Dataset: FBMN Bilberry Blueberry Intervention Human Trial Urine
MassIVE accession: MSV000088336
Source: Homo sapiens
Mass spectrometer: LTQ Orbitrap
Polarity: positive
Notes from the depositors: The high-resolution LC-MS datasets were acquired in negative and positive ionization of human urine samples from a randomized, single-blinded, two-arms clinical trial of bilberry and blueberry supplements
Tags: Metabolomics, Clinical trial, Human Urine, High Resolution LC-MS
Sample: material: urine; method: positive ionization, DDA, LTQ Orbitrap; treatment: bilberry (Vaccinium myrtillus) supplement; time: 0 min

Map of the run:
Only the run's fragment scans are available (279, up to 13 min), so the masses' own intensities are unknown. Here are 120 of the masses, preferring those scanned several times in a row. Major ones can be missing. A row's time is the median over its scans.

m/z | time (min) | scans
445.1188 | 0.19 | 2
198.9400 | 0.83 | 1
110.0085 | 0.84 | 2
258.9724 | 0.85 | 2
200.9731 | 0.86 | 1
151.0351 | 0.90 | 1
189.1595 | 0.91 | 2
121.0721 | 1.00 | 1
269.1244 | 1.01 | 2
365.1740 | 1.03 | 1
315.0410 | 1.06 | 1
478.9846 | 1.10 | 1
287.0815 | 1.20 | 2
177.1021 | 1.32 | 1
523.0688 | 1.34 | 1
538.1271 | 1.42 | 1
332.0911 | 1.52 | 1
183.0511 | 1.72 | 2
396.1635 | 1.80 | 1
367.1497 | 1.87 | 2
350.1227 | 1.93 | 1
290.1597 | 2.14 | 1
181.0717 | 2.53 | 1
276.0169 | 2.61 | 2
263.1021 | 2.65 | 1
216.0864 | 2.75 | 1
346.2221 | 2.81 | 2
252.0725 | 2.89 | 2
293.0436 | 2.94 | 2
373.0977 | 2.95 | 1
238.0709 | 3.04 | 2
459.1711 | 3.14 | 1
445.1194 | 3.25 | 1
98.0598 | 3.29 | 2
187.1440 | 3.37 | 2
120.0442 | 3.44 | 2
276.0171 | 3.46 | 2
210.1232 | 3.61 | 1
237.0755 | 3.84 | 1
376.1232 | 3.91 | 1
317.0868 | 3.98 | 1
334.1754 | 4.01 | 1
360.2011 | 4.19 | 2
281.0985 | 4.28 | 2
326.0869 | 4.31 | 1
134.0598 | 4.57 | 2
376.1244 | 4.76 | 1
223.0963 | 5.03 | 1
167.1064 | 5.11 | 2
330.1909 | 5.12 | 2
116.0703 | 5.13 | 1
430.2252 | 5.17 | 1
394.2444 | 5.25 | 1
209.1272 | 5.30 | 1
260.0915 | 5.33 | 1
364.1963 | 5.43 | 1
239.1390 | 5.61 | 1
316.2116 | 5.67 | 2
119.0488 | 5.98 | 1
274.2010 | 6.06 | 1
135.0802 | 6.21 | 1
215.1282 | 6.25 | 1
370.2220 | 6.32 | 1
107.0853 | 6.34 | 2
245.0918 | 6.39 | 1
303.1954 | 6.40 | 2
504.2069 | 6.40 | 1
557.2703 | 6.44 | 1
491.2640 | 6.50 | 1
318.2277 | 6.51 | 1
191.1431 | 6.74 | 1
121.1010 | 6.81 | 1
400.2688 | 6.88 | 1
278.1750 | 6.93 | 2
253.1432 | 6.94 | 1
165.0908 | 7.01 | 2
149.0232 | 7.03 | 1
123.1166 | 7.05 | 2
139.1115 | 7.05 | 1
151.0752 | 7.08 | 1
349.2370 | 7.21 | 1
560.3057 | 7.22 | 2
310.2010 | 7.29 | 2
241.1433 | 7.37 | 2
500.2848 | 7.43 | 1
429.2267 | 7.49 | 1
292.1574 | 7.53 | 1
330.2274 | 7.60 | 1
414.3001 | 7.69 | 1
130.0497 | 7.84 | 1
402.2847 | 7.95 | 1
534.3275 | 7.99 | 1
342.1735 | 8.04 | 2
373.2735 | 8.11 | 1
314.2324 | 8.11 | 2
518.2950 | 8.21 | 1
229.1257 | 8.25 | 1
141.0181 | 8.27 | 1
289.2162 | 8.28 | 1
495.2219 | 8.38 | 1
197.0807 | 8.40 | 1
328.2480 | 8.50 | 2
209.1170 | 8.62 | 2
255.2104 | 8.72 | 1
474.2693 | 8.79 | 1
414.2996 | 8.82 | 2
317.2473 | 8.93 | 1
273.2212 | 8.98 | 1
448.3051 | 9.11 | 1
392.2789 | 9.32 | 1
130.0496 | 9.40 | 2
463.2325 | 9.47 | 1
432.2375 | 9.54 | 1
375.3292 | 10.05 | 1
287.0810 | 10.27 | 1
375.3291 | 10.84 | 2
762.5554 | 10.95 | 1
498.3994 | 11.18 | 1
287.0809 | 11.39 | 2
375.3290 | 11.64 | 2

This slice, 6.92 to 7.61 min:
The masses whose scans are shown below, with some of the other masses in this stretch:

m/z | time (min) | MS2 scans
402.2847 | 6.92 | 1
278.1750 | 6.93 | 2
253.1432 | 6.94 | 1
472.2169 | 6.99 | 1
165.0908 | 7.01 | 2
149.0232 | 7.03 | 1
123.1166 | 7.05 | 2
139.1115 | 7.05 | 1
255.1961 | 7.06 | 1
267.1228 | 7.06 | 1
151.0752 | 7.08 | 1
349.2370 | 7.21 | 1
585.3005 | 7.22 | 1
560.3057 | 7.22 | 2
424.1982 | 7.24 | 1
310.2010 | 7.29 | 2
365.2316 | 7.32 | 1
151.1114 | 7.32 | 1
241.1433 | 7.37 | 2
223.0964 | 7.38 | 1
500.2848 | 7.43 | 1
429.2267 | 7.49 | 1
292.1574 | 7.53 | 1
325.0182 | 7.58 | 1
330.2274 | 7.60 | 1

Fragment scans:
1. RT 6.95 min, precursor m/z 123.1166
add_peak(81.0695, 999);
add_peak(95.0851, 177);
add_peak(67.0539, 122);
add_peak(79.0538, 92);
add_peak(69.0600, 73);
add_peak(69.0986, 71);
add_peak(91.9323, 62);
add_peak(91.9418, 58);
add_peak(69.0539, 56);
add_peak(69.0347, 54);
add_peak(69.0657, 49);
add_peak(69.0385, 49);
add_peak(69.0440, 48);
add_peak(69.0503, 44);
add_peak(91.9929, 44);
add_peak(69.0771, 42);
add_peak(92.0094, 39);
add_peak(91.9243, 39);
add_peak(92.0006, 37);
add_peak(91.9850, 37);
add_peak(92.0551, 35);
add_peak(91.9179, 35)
The ion is C9H15+. (p = 0.99).
Peak assignments:
m/z 95.0851 C7H11+
m/z 81.0695 C6H9+
m/z 79.0538 C6H7+
m/z 67.0539 C5H7+

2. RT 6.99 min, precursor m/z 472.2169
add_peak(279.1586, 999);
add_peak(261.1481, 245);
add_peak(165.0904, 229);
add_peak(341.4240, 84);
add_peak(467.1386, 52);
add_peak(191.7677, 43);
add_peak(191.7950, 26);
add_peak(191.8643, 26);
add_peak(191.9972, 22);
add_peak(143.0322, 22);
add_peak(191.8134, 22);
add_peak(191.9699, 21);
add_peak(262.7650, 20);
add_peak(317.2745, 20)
Ion C22H34NO10+, likely [M+NH4]+ of C22H30O10; structure open. A better scan would help confirm this. (p = 0.76).
Peak assignments:
m/z 279.1586 C16H23O4+
m/z 261.1481 C16H21O3+
m/z 165.0904 C10H13O2+
Structure candidates for C22H30O10 [M+NH4]+, most likely first:
0.11 alpha-CEHC glucuronide, Cc1c(C)c2c(c(C)c1OC1OC(C(=O)O)C(O)C(O)C1O)CCC(C)(CCC(=O)O)O2
0.89 not listed

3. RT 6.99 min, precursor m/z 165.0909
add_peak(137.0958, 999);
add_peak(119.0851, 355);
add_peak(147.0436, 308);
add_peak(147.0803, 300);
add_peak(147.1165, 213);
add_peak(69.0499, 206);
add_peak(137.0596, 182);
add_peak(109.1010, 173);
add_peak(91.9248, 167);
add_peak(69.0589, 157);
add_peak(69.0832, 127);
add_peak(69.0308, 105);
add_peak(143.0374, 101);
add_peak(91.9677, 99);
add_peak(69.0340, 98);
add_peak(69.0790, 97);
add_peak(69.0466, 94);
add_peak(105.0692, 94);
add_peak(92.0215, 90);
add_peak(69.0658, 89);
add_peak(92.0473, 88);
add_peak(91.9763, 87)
Ion C10H13O2+, likely [M+H]+ of C10H12O2; structure open. (p = 0.88).
Peak assignments:
m/z 147.0803 C10H11O+
m/z 137.0958 C9H13O+
m/z 137.0596 C8H9O2+
m/z 119.0851 C9H11+
m/z 109.1010 C8H13+
m/z 105.0692 C8H9+
m/z 69.0340 C4H5O+
Structure candidates for C10H12O2 [M+H]+, most likely first:
0.24 Duroquinone, CC1=C(C)C(=O)C(C)=C(C)C1=O
0.11 CC1=C2CCC(C)C=C2OC1=O
0.65 not listed

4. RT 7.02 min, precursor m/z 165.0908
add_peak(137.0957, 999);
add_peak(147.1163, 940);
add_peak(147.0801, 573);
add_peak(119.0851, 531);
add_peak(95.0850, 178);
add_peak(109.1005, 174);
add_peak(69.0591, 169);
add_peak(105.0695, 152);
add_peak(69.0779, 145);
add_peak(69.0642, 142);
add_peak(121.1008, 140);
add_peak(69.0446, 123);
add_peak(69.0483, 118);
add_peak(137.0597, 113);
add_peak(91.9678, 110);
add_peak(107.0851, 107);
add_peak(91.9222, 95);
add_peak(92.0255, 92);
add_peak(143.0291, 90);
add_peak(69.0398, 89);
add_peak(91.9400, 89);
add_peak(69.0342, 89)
Ion C10H13O2+, likely [M+H]+ of C10H12O2; structure open. (p = 0.79).
Peak assignments:
m/z 147.0801 C10H11O+
m/z 137.0957 C9H13O+
m/z 137.0597 C8H9O2+
m/z 121.1008 C9H13+
m/z 119.0851 C9H11+
m/z 109.1005 C8H13+
m/z 107.0851 C8H11+
m/z 105.0695 C8H9+
m/z 95.0850 C7H11+
m/z 69.0342 C4H5O+
Structure candidates for C10H12O2 [M+H]+, most likely first:
0.24 Duroquinone, CC1=C(C)C(=O)C(C)=C(C)C1=O
0.04 5,6-dimethyl-4,7-dihydro-3H-2-benzofuran-1-one, CC1=C(C)CC2=C(COC2=O)C1
0.72 not listed

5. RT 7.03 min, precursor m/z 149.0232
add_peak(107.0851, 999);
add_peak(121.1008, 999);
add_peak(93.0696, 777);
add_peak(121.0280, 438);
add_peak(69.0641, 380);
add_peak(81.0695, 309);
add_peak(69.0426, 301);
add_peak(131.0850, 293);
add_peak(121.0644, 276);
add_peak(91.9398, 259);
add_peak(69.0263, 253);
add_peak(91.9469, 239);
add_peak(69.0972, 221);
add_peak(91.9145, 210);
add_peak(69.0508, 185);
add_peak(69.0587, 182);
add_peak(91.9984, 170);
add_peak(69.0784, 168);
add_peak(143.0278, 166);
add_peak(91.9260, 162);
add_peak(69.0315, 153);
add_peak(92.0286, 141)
Ion formula probably C8H5O3+. May be an in-source fragment. Some main peaks are unassigned, so the spectrum may be mixed.

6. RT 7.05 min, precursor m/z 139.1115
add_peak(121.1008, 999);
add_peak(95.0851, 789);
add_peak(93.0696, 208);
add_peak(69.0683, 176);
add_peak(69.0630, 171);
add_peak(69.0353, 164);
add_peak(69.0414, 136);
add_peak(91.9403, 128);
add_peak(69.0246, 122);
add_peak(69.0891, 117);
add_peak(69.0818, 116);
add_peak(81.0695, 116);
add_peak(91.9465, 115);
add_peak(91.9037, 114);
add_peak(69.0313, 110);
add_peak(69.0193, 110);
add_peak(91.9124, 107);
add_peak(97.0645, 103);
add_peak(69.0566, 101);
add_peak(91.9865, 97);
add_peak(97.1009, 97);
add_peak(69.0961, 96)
The ion is C9H15O+. (p = 1.00).
Peak assignments:
m/z 121.1008 C9H13+
m/z 97.1009 C7H13+
m/z 97.0645 C6H9O+
m/z 95.0851 C7H11+
m/z 93.0696 C7H9+
m/z 81.0695 C6H9+
Structure candidates for C9H14O [M+H]+, most likely first:
0.10 Isophorone, CC1=CC(=O)CC(C)(C)C1
0.90 not listed

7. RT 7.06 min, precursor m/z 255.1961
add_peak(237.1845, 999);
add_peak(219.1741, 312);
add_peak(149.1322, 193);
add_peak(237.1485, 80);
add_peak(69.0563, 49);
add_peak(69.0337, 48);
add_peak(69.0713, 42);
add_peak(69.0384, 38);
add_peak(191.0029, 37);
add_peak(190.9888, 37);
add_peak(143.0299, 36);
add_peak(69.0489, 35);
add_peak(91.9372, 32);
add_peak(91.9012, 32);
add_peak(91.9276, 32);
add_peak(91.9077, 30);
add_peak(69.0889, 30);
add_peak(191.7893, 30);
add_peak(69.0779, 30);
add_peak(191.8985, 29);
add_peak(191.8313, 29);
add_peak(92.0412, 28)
Ion formula probably C15H27O3+. (p = 0.82).
Peak assignments:
m/z 237.1845 C15H25O2+
m/z 219.1741 C15H23O+
m/z 149.1322 C11H17+
m/z 69.0337 C4H5O+

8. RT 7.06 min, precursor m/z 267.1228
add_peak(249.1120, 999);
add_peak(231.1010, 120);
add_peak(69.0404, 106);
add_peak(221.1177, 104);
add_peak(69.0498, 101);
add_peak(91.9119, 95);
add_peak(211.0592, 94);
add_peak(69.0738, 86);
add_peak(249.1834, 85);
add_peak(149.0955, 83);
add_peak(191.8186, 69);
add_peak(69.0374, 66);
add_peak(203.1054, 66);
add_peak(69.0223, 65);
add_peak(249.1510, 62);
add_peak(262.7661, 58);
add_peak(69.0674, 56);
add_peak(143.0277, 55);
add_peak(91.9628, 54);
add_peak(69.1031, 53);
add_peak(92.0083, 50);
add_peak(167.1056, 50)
Ion C14H19O5+, likely [M+H]+ of C14H18O5; structure open. (p = 0.74).
Peak assignments:
m/z 249.1120 C14H17O4+
m/z 231.1010 C14H15O3+
m/z 221.1177 C13H17O3+
m/z 211.0592 C10H11O5+
m/z 203.1054 C13H15O2+
m/z 167.1056 C10H15O2+
m/z 149.0955 C10H13O+

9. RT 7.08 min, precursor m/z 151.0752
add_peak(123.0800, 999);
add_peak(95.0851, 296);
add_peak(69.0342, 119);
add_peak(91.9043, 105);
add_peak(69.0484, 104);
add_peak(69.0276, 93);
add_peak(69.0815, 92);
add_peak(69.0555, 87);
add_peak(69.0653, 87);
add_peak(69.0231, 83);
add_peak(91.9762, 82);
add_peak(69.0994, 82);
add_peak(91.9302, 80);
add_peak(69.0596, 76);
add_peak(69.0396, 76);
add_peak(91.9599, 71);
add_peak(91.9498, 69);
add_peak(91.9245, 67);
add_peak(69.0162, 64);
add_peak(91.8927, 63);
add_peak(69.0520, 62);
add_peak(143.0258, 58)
The ion is C9H11O2+. (p = 0.99).
Peak assignments:
m/z 123.0800 C8H11O+
m/z 95.0851 C7H11+
m/z 69.0342 C4H5O+
Structure candidates for C9H10O2 [M+H]+, most likely first:
0.20 2-Ethyl-4-(2-furanyl)-2-propenal, CCC(C=O)=Cc1ccco1
0.04 3,3-dimethyl-6-oxocyclohexa-1,4-diene-1-carbaldehyde, CC1(C)C=CC(=O)C(C=O)=C1
0.04 3-methyl-5,6-dihydro-4H-1-benzofuran-2-one, CC1=C2CCCC=C2OC1=O
0.72 not listed

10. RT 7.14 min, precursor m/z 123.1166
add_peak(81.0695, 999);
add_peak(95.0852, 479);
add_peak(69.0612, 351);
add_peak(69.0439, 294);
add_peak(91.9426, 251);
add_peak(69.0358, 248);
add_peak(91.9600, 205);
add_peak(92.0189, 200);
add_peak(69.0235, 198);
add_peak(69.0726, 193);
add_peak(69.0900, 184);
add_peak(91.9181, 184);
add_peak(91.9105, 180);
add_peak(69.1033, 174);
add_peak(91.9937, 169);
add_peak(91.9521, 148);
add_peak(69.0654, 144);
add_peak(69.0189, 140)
The ion is C9H15+. Some main peaks are unassigned, so the spectrum may be mixed.

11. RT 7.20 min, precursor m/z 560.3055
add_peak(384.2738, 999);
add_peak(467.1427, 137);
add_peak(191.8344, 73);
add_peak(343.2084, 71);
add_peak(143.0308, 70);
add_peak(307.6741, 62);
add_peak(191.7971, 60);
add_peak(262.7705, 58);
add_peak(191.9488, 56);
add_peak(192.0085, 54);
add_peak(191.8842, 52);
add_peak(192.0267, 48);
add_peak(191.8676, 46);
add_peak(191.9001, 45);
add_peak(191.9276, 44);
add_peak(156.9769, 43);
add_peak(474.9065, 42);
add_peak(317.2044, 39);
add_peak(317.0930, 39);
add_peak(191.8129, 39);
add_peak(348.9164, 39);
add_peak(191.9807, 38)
Ion formula probably C27H46NO11+. (p = 0.61).
Peak assignments:
m/z 384.2738 C21H38NO5+

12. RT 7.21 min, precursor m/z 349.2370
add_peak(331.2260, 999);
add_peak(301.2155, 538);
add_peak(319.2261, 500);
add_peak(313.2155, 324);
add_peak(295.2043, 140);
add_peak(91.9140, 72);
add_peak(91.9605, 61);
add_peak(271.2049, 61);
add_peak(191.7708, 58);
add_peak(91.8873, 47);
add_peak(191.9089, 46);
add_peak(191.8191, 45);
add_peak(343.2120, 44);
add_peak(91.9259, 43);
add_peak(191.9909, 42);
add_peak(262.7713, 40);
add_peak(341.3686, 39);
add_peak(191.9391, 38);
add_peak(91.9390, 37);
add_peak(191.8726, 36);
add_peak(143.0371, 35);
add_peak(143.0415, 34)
Ion C21H33O4+, likely [M+H]+ of C21H32O4; structure open. (p = 0.90).
Peak assignments:
m/z 331.2260 C21H31O3+
m/z 319.2261 C20H31O3+
m/z 313.2155 C21H29O2+
m/z 301.2155 C20H29O2+
m/z 295.2043 C21H27O+
m/z 271.2049 C19H27O+
Structure candidates for C21H32O4 [M+H]+, most likely first:
0.30 Alfadolone, CC12CC(=O)C3C(CCC4CC(O)CCC43C)C1CCC2C(=O)CO
0.26 CC(=O)C1(O)CCC2C3CCC4CC(O)CCC4(C)C3C(=O)CC21C
0.13 5beta-dihydrocorticosterone, CC12CC(O)C3C(CCC4CC(=O)CCC43C)C1CCC2C(=O)CO
0.31 not listed

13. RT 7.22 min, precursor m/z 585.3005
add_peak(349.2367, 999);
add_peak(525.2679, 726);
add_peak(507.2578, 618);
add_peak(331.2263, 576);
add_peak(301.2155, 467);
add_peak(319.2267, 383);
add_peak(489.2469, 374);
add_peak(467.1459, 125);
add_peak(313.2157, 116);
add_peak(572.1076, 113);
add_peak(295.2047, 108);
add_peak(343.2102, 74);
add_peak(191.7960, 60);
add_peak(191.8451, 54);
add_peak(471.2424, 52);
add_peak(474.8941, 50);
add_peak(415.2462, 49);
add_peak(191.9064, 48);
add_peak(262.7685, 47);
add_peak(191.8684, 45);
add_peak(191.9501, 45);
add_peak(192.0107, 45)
Ranked ion formulas (unconfirmed): C28H45N2O11+ 0.24. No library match.

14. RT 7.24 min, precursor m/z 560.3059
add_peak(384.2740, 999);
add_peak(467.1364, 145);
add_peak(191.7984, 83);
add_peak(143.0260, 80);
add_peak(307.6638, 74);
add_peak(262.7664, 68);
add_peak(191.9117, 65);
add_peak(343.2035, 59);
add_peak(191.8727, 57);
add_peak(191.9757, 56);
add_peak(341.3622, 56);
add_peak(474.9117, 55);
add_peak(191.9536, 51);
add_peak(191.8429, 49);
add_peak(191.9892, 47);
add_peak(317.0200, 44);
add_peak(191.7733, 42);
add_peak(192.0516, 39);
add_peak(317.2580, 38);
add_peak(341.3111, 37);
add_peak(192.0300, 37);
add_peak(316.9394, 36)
Ion formula probably C27H46NO11+. (p = 0.70).
Peak assignments:
m/z 384.2740 C21H38NO5+

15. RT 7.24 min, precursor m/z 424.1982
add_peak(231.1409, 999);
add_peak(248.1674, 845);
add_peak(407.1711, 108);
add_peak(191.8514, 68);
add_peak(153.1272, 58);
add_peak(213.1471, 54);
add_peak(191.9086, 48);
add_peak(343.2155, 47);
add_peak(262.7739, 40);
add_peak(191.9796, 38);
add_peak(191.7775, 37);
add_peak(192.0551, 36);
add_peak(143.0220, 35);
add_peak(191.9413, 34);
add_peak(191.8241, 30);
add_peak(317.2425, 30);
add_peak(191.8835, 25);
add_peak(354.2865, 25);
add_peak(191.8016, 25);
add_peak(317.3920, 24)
Neutral losses: NH3 to 407.1711. Formula: undetermined. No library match.

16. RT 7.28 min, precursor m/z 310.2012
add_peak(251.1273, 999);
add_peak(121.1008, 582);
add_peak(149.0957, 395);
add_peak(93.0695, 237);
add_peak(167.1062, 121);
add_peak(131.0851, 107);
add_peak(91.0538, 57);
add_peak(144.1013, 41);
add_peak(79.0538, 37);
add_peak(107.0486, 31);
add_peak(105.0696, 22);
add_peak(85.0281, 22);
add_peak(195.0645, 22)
Ion formula probably C17H28NO4+. (p = 0.75). Likely class: Fatty Acyls.
Peak assignments:
m/z 251.1273 C14H19O4+
m/z 167.1062 C10H15O2+
m/z 149.0957 C10H13O+
m/z 144.1013 C7H14NO2+
m/z 131.0851 C10H11+
m/z 121.1008 C9H13+
m/z 93.0695 C7H9+
m/z 91.0538 C7H7+

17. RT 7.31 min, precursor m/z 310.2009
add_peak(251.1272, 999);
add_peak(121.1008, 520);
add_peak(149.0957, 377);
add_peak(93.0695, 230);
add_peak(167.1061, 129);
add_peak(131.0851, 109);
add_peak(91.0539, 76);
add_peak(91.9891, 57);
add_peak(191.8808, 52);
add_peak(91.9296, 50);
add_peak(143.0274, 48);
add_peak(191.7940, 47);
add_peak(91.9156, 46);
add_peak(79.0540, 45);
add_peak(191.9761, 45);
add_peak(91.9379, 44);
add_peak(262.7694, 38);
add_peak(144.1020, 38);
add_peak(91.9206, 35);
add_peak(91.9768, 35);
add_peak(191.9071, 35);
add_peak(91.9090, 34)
Ion formula probably C17H28NO4+. (p = 0.75). Likely class: Fatty Acyls.
Peak assignments:
m/z 251.1272 C14H19O4+
m/z 167.1061 C10H15O2+
m/z 149.0957 C10H13O+
m/z 131.0851 C10H11+
m/z 121.1008 C9H13+
m/z 93.0695 C7H9+
m/z 91.0539 C7H7+
m/z 79.0540 C6H7+

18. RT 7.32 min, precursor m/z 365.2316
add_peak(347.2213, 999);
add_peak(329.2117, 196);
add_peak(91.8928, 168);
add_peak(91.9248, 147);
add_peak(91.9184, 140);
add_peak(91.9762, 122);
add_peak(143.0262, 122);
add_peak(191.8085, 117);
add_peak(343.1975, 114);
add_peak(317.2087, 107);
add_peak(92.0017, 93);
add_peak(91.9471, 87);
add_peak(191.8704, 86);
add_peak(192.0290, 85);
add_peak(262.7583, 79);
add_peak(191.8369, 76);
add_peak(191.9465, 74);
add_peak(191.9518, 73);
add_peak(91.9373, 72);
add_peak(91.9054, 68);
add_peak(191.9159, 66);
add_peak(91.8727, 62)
[M+H]+ of C21H32O5; best candidate, uncertain: Tetrahydrocortisone, CC12CCC(O)CC1CCC1C2C(=O)CC2(C)C1CCC2(O)C(=O)CO.

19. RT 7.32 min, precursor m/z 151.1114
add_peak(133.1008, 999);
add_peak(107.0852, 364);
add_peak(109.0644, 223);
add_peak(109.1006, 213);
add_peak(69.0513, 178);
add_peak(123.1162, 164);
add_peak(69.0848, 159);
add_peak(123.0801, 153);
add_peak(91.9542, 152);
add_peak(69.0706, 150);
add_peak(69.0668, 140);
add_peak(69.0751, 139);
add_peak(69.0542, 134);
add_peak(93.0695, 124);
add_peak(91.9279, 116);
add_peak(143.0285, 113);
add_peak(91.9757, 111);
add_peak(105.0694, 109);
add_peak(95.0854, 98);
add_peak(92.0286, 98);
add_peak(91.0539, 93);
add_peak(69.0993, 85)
The ion is C10H15O+. (p = 1.00).
Peak assignments:
m/z 133.1008 C10H13+
m/z 123.1162 C9H15+
m/z 123.0801 C8H11O+
m/z 109.1006 C8H13+
m/z 109.0644 C7H9O+
m/z 107.0852 C8H11+
m/z 105.0694 C8H9+
m/z 95.0854 C7H11+
m/z 93.0695 C7H9+
m/z 91.0539 C7H7+
m/z 69.0706 C5H9+
Structure candidates, most likely first:
0.10 Perillaldehyde, C=C(C)C1CC=C(C=O)CC1 as [M+H]+
0.07 7,7-dimethylbicyclo[4.1.0]hept-2-ene-3-carbaldehyde, CC1(C)C2C=C(C=O)CCC21 as [M+H]+
0.03 UNII-X12NB2ST6R, CCC=CCCC1CCC(=O)O1 as [M+H-H2O]+
0.80 not listed

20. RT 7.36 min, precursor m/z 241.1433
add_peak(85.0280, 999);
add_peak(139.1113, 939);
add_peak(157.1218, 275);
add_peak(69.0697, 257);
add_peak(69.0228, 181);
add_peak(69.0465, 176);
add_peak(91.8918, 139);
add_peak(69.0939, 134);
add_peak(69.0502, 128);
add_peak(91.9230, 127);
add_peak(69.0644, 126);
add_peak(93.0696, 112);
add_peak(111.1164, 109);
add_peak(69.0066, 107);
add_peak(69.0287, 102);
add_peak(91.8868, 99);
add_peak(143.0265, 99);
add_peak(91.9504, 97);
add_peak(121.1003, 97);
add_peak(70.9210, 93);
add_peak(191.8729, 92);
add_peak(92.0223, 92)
The ion is C13H21O4+. (p = 0.92).
Peak assignments:
m/z 157.1218 C9H17O2+
m/z 139.1113 C9H15O+
m/z 121.1003 C9H13+
m/z 111.1164 C8H15+
m/z 93.0696 C7H9+
m/z 85.0280 C4H5O2+
m/z 69.0697 C5H9+

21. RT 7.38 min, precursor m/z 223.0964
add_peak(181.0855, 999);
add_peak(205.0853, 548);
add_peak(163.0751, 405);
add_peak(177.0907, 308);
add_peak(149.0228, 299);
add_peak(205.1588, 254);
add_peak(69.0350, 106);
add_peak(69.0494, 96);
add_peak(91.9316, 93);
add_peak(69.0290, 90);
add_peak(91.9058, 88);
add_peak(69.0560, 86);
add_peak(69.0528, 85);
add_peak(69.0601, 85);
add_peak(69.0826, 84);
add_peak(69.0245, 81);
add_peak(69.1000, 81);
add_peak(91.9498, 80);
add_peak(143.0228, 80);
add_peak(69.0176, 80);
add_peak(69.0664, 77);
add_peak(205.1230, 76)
Ion C12H15O4+, likely [M+H]+ of C12H14O4; structure open. (p = 0.71).
Peak assignments:
m/z 205.0853 C12H13O3+
m/z 181.0855 C10H13O3+
m/z 177.0907 C11H13O2+
m/z 163.0751 C10H11O2+
m/z 149.0228 C8H5O3+

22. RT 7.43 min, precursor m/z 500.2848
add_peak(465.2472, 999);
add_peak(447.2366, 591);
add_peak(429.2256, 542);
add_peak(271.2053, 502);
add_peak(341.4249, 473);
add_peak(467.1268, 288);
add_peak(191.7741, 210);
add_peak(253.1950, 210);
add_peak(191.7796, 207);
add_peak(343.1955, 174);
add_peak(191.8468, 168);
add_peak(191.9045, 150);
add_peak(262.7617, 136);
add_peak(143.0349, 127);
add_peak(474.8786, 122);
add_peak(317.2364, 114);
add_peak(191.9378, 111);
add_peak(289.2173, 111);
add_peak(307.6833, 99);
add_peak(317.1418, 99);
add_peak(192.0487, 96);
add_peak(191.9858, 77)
Ion formula probably C25H42NO9+. (p = 0.85).
Peak assignments:
m/z 465.2472 C25H37O8+
m/z 447.2366 C25H35O7+
m/z 429.2256 C25H33O6+
m/z 343.1955 C14H31O9+
m/z 271.2053 C19H27O+
m/z 253.1950 C19H25+

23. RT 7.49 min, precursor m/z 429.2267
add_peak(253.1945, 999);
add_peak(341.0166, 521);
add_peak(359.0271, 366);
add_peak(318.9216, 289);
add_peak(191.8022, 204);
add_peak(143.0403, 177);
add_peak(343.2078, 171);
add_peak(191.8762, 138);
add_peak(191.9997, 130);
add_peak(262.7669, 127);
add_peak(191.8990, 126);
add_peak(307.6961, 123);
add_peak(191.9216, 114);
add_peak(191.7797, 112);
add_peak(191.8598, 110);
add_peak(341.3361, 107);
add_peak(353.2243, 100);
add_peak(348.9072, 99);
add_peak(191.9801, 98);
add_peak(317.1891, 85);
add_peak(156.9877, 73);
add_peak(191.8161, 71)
Ion formula probably C25H33O6+. Some main peaks are unassigned, so the spectrum may be mixed.

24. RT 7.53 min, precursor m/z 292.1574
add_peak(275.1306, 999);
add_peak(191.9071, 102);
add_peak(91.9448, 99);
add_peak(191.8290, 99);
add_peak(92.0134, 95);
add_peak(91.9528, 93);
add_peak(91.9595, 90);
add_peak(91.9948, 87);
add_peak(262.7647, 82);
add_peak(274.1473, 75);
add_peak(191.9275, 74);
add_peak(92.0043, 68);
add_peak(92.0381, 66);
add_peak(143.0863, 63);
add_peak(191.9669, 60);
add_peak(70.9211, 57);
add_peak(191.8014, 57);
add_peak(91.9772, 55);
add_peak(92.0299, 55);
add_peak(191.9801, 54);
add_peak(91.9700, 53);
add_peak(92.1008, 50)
Neutral losses: NH3 to 275.1306. Ranked ion formulas (unconfirmed): C13H26NO4S+ 0.15. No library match.

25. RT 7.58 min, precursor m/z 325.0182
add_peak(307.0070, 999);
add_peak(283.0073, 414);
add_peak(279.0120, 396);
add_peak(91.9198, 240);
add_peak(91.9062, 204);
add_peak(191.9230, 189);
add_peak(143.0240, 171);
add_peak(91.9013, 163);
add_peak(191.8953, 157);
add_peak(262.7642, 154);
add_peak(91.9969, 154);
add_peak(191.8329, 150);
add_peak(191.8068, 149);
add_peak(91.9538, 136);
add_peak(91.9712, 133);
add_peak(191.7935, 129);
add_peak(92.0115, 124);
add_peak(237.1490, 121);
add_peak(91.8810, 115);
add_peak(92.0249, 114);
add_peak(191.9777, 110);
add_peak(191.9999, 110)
Ion C13H14BrN2O3+, likely [M+H]+ of C13H13BrN2O3; structure open. Some main peaks are unassigned, so the spectrum may be mixed.

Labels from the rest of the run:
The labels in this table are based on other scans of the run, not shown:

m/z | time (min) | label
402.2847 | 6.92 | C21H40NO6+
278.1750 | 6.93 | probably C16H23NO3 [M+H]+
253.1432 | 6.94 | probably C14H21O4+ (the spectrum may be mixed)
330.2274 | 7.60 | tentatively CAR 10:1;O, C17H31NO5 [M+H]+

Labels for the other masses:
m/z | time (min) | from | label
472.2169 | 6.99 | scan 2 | probably C22H30O10 [M+NH4]+
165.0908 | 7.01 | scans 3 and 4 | probably C10H12O2 [M+H]+
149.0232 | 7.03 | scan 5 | tentatively C8H5O3+ (the spectrum may be mixed)
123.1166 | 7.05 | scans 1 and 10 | C9H15+
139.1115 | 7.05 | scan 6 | C9H15O+
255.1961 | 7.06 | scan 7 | tentatively C15H27O3+
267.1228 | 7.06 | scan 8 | probably C14H18O5 [M+H]+
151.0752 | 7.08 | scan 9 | C9H11O2+
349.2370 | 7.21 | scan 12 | probably C21H32O4 [M+H]+
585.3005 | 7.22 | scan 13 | not assigned
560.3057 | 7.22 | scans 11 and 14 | tentatively C27H46NO11+
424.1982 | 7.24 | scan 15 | not assigned
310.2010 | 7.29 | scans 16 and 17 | tentatively C17H28NO4+
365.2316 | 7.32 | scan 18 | tentatively Tetrahydrocortisone, C21H32O5 [M+H]+
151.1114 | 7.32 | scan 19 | C10H15O+
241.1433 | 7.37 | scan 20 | C13H21O4+
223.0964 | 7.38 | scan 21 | probably C12H14O4 [M+H]+
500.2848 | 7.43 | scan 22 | tentatively C25H42NO9+
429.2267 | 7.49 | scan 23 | tentatively C25H33O6+ (the spectrum may be mixed)
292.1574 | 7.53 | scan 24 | not assigned
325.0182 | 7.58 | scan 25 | probably C13H13BrN2O3 [M+H]+ (the spectrum may be mixed)